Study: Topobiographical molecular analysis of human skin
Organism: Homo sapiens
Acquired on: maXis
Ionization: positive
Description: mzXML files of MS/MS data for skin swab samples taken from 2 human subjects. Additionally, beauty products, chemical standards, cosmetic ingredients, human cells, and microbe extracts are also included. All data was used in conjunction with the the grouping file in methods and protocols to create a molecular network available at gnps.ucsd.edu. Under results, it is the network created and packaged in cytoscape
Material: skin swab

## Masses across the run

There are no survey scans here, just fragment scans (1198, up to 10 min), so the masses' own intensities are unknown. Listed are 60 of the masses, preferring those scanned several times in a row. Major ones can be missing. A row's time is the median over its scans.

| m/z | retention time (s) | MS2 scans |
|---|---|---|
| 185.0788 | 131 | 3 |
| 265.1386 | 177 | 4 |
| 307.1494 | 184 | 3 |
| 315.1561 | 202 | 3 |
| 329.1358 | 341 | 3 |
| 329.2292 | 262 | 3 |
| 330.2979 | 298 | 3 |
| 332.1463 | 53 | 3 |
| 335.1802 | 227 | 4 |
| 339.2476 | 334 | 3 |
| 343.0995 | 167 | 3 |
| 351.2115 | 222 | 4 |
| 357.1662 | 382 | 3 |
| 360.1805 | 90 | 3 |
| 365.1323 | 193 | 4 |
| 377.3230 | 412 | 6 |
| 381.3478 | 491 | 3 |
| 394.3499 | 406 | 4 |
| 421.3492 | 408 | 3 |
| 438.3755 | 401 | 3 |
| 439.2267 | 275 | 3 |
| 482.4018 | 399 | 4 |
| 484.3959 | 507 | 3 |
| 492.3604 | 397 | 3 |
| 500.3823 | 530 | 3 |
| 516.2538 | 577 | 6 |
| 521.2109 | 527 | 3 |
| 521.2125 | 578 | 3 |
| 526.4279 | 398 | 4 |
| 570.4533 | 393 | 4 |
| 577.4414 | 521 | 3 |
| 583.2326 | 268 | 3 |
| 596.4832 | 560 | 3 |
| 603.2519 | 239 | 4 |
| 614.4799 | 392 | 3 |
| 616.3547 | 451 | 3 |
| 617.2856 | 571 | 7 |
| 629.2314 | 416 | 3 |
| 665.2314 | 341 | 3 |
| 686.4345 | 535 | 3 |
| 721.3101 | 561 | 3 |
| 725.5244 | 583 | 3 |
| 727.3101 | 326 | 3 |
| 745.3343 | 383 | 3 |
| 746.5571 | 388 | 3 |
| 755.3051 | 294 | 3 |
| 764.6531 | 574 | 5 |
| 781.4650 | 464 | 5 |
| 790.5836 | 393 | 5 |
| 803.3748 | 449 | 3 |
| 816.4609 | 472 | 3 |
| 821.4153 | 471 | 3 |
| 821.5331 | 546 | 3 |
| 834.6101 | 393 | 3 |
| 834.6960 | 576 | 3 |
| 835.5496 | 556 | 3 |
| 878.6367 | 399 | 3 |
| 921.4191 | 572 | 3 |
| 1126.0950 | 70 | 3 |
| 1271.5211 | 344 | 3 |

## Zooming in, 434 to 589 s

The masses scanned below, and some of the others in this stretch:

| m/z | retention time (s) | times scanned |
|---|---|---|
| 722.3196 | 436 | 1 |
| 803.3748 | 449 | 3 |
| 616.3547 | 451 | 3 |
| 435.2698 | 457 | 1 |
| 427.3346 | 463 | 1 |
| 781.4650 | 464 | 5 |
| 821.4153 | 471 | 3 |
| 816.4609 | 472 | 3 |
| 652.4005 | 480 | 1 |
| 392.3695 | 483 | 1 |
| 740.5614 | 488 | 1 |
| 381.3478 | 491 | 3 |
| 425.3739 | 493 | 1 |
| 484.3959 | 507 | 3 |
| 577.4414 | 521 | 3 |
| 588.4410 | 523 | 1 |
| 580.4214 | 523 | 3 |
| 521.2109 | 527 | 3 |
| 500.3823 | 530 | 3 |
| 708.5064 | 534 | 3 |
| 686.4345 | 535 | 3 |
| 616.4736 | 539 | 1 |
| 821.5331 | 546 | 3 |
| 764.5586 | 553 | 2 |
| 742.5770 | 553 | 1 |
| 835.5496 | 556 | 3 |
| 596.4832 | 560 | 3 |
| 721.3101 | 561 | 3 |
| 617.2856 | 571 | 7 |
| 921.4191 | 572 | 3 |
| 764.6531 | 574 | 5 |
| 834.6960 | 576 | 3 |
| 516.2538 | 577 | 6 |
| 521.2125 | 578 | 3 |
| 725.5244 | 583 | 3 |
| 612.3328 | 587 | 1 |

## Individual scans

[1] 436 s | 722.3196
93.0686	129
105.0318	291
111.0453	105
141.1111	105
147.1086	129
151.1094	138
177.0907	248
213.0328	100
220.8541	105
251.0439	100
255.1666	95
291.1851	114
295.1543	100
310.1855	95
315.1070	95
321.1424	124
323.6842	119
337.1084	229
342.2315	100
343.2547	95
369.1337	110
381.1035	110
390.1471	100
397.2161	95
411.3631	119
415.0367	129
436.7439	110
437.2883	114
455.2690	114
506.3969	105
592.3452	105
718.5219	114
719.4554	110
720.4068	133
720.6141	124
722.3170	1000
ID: Tentative composition C38H50NaO12+. What was isolated is the M+1 isotope of that ion.

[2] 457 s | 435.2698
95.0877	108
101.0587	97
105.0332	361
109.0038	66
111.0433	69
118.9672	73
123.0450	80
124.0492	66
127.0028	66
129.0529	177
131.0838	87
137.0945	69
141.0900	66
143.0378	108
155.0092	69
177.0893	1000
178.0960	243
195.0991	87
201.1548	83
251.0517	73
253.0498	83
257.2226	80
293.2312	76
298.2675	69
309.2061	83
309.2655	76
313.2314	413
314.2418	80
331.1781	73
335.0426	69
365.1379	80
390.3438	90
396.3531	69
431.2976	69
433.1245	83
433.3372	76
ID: Tentative composition C25H39O6+. This ion alone may not settle the call.
Peak assignments: 101.0587 C5H9O2+; 105.0332 C7H5O+; 111.0433 C6H7O2+; 123.0450 C7H7O2+; 127.0028 C5H3O4+; 129.0529 C6H9O3+; 131.0838 C10H11+; 137.0945 C9H13O+; 141.0900 C8H13O2+; 177.0893 C11H13O2+; 195.0991 C11H15O3+; 251.0517 C12H11O6+ (loss of C13H28); 257.2226 C19H29+ (loss of C6H10O6); 293.2312 C15H33O5+ (loss of C10H6O); 309.2061 C18H29O4+ (loss of C7H10O2)

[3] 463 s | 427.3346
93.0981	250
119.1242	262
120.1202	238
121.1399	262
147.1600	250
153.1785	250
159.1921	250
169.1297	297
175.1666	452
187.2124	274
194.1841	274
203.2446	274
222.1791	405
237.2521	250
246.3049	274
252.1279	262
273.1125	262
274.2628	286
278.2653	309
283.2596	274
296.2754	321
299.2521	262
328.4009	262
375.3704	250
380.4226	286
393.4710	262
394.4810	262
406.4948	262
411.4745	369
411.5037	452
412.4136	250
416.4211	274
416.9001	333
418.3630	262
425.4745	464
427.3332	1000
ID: Tentative composition C23H48NaO5+. This ion alone may not settle the call.

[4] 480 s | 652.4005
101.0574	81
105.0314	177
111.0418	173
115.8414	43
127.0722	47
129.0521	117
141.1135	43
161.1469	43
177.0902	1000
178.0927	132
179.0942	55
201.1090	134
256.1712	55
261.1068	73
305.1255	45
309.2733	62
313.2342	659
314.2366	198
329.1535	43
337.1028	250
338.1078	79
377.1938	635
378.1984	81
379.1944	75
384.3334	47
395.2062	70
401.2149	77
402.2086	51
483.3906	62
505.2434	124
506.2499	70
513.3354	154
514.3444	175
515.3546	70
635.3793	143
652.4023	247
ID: C35H58NO10+; most likely C35H54O10 as [M+NH4]+. No structure assigned. Likely class: Benzene and substituted derivatives.
Peak assignments: 101.0574 C5H9O2+; 105.0314 C7H5O+; 111.0418 C6H7O2+; 129.0521 C6H9O3+; 177.0902 C11H13O2+; 201.1090 C10H17O4+; 313.2342 C18H33O4+; 329.1535 C23H21O2+; 377.1938 C21H29O6+; 379.1944 C17H31O9+; 395.2062 C21H31O7+; 401.2149 C20H33O8+; 402.2086 C19H32NO8+; 513.3354 C28H49O8+ (loss of C7H9NO2); 514.3444 C31H48NO5+ (loss of C4H10O5); 515.3546 C28H51O8+ (loss of C7H7NO2); 635.3793 C35H55O10+ (loss of NH3); 652.4023 C35H58NO10+ (precursor)

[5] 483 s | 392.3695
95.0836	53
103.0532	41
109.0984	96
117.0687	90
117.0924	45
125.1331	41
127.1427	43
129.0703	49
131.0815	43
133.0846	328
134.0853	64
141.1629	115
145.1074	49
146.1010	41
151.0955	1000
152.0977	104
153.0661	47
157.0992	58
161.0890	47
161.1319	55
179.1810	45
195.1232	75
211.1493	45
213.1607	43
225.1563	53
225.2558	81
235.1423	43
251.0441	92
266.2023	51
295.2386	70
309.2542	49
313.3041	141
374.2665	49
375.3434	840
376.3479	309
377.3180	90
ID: C22H50NO4+; most likely C22H46O4 as [M+NH4]+. No structure assigned.
Peak assignments: 95.0836 C7H11+; 125.1331 C9H17+; 141.1629 C10H21+; 151.0955 C6H15O4+; 161.1319 C12H17+; 375.3434 C22H47O4+ (loss of NH3)
Chance of each structure for C22H46O4 [M+NH4]+: 2-[2-(2-hexadecoxyethoxy)ethoxy]ethanol, CCCCCCCCCCCCCCCCOCCOCCOCCO (0.29); 2-[2-[2-(2-hexyldecoxy)ethoxy]ethoxy]ethanol, CCCCCCCCC(CCCCCC)COCCOCCOCCO (0.12); none of these (0.59)

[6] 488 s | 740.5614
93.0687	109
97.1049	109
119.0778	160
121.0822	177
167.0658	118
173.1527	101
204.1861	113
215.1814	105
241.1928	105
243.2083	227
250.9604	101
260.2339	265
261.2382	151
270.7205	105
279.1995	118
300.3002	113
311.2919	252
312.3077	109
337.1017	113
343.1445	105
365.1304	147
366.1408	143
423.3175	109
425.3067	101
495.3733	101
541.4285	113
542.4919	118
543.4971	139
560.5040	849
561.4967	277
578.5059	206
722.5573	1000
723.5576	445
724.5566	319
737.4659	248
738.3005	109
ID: Tentative composition C42H78NO9+.
Peak assignments: 93.0687 C7H9+; 173.1527 C10H21O2+; 241.1928 C18H25+; 243.2083 C18H27+; 260.2339 C18H30N+; 261.2382 C15H33O3+; 311.2919 C20H39O2+; 425.3067 C21H45O8+; 542.4919 C36H64NO2+ (loss of C6H14O7); 543.4971 C33H67O5+ (loss of C9H11NO4); 560.5040 C36H66NO3+ (loss of C6H12O6); 561.4967 C40H65O+; 578.5059 C36H68NO4+ (loss of C6H10O5); 722.5573 C42H76NO8+ (loss of H2O)

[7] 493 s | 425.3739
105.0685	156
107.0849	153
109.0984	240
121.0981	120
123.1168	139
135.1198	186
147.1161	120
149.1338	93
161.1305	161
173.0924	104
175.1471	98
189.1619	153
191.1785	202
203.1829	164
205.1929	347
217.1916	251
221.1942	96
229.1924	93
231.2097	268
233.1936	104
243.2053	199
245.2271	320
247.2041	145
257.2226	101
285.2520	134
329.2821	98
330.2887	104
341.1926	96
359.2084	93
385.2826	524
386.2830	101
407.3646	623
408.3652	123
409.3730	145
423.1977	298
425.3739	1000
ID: The ion is C30H49O+.
Peak assignments: 105.0685 C8H9+; 107.0849 C8H11+; 123.1168 C9H15+; 147.1161 C11H15+; 161.1305 C12H17+; 175.1471 C13H19+; 189.1619 C14H21+; 191.1785 C14H23+; 205.1929 C15H25+; 217.1916 C16H25+; 229.1924 C17H25+ (loss of C13H24O); 231.2097 C17H27+ (loss of C13H22O); 245.2271 C18H29+ (loss of C12H20O); 247.2041 C17H27O+ (loss of C13H22); 257.2226 C19H29+ (loss of C11H20O); 329.2821 C23H37O+ (loss of C7H12); 407.3646 C30H47+ (loss of H2O); 425.3739 C30H49O+ (precursor)
Chance of each structure for C30H52O3 [M+H-2H2O]+: Protopanaxadiol, CC(C)=CCCC(C)(O)C1CCC2(C)C1C(O)CC1C3(C)CCC(O)C(C)(C)C3CCC12C (0.12); none of these (0.88)

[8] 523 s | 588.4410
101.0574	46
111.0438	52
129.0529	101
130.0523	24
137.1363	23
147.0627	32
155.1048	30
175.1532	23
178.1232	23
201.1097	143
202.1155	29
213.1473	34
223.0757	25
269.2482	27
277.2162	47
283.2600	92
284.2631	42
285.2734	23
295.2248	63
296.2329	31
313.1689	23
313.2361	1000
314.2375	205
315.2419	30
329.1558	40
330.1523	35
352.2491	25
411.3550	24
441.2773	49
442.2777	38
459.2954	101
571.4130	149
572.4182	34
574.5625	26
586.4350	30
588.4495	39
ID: C32H62NO8+; most likely C32H58O8 as [M+NH4]+. No structure assigned. Likely class: Fatty Acyls.
Peak assignments: 101.0574 C5H9O2+; 111.0438 C6H7O2+; 129.0529 C6H9O3+; 201.1097 C10H17O4+; 277.2162 C18H29O2+; 283.2600 C18H35O2+; 295.2248 C18H31O3+; 313.2361 C18H33O4+; 459.2954 C24H43O8+ (loss of C8H19N); 571.4130 C32H59O8+ (loss of NH3); 588.4495 C32H62NO8+ (precursor)

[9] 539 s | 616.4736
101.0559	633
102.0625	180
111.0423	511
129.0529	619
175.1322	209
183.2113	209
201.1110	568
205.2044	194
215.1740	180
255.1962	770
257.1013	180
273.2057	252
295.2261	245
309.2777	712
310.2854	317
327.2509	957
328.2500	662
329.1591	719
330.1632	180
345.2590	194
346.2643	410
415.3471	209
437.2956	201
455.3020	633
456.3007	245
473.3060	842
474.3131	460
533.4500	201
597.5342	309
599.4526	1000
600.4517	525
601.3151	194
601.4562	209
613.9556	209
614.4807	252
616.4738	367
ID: The ion is C34H66NO8+. Likely class: Fatty Acyls.
Peak assignments: 111.0423 C6H7O2+; 129.0529 C6H9O3+; 175.1322 C9H19O3+; 183.2113 C13H27+; 201.1110 C10H17O4+; 257.1013 C12H17O6+; 273.2057 C15H29O4+; 295.2261 C18H31O3+; 309.2777 C20H37O2+; 327.2509 C19H35O4+; 328.2500 C18H34NO4+; 329.1591 C16H25O7+; 345.2590 C19H37O5+; 473.3060 C25H45O8+ (loss of C9H21N); 599.4526 C34H63O8+ (loss of NH3); 616.4738 C34H66NO8+ (precursor)

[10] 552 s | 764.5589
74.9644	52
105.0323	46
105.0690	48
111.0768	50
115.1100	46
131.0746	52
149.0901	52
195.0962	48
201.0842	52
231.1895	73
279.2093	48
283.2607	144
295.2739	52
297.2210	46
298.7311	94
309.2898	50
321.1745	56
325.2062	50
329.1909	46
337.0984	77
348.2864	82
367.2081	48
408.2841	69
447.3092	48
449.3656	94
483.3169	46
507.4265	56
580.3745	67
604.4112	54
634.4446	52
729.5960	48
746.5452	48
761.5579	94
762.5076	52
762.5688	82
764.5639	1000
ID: [M+Na]+ of HexCer 36:2;O3, C42H79NO9. This ion alone may not settle the call.
Peak assignments: 105.0690 C8H9+; 111.0768 C5H12NaO+; 115.1100 C7H15O+; 195.0962 C9H16NaO3+; 283.2607 C18H35O2+; 297.2210 C21H29O+; 447.3092 C25H44NaO5+; 507.4265 C28H59O7+; 580.3745 C30H55NNaO8+ (loss of C12H24O); 604.4112 C33H59NNaO7+ (loss of C9H20O2); 746.5452 C42H77NNaO8+ (loss of H2O); 764.5639 C42H79NNaO9+ (precursor)

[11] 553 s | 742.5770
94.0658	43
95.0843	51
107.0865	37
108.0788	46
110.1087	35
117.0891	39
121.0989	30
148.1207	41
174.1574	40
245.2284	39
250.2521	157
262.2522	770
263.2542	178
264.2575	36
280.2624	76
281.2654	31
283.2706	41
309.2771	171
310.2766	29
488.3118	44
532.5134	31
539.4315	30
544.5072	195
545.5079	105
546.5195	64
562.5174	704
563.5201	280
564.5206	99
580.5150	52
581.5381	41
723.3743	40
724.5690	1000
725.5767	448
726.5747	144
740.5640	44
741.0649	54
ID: Appears at about the same time as scan 10, and the two masses fit one molecule, C42H79NO9, as [M+Na]+ there and [M+H]+ here. The ion is then C42H80NO9+.
Peak assignments: 94.0658 C6H8N+; 95.0843 C7H11+; 108.0788 C7H10N+; 250.2521 C17H32N+; 262.2522 C18H32N+; 280.2624 C18H34NO+; 309.2771 C20H37O2+; 544.5072 C36H66NO2+ (loss of C6H14O7); 546.5195 C36H68NO2+ (loss of C6H12O7); 562.5174 C36H68NO3+ (loss of C6H12O6); 724.5690 C42H78NO8+ (loss of H2O)

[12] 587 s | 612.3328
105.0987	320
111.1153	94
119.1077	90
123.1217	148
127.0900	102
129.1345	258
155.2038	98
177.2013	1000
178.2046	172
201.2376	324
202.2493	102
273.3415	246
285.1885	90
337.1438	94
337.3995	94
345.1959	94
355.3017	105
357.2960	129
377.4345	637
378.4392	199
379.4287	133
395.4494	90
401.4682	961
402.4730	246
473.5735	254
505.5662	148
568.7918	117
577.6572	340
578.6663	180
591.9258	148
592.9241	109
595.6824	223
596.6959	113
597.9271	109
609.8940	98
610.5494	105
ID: Tentative composition C31H50NO11+. This scan alone may not settle the call. Some main peaks are unassigned, so the spectrum may be mixed.

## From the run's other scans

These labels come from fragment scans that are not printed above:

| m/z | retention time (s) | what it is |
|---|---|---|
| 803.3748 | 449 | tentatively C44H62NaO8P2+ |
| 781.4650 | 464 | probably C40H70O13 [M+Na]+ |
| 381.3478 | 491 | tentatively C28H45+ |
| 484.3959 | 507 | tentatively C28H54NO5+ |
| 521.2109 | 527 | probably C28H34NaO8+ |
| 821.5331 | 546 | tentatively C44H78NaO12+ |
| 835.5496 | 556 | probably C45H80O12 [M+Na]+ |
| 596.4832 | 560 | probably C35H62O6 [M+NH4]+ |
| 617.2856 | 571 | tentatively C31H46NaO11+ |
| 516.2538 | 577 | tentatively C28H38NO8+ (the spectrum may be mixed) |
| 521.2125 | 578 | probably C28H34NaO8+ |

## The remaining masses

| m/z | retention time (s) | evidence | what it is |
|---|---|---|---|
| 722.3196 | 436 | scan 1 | perhaps an isotope peak of C38H50NaO12+ |
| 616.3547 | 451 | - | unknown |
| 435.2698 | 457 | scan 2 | tentatively C25H39O6+ |
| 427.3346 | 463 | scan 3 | tentatively C23H48NaO5+ |
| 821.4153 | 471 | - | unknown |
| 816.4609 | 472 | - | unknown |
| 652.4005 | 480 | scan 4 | probably C35H54O10 [M+NH4]+ |
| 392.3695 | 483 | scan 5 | probably C22H46O4 [M+NH4]+, in a PEG-type series, so probably a contaminant |
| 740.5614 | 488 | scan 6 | tentatively C42H78NO9+ |
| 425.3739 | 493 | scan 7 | C30H49O+ |
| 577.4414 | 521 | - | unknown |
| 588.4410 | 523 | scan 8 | probably C32H58O8 [M+NH4]+ |
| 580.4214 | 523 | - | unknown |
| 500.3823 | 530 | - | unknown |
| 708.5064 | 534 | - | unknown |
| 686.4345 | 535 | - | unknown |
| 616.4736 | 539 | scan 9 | C34H66NO8+ |
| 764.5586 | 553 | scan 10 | likely HexCer 36:2;O3, C42H79NO9 [M+Na]+ |
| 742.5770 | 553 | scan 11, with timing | probably [M+H]+ of the molecule that gives 764.5586 (likely HexCer 36:2;O3) |
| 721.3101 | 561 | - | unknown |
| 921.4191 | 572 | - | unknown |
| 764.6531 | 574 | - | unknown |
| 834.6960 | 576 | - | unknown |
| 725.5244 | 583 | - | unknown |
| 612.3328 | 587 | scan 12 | tentatively C31H50NO11+ (the spectrum may be mixed) |

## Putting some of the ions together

- At 553 s, 2 masses probably come from one molecule, likely HexCer 36:2;O3 (C42H79NO9): 764.5586 [M+Na]+ and 742.5770 [M+H]+.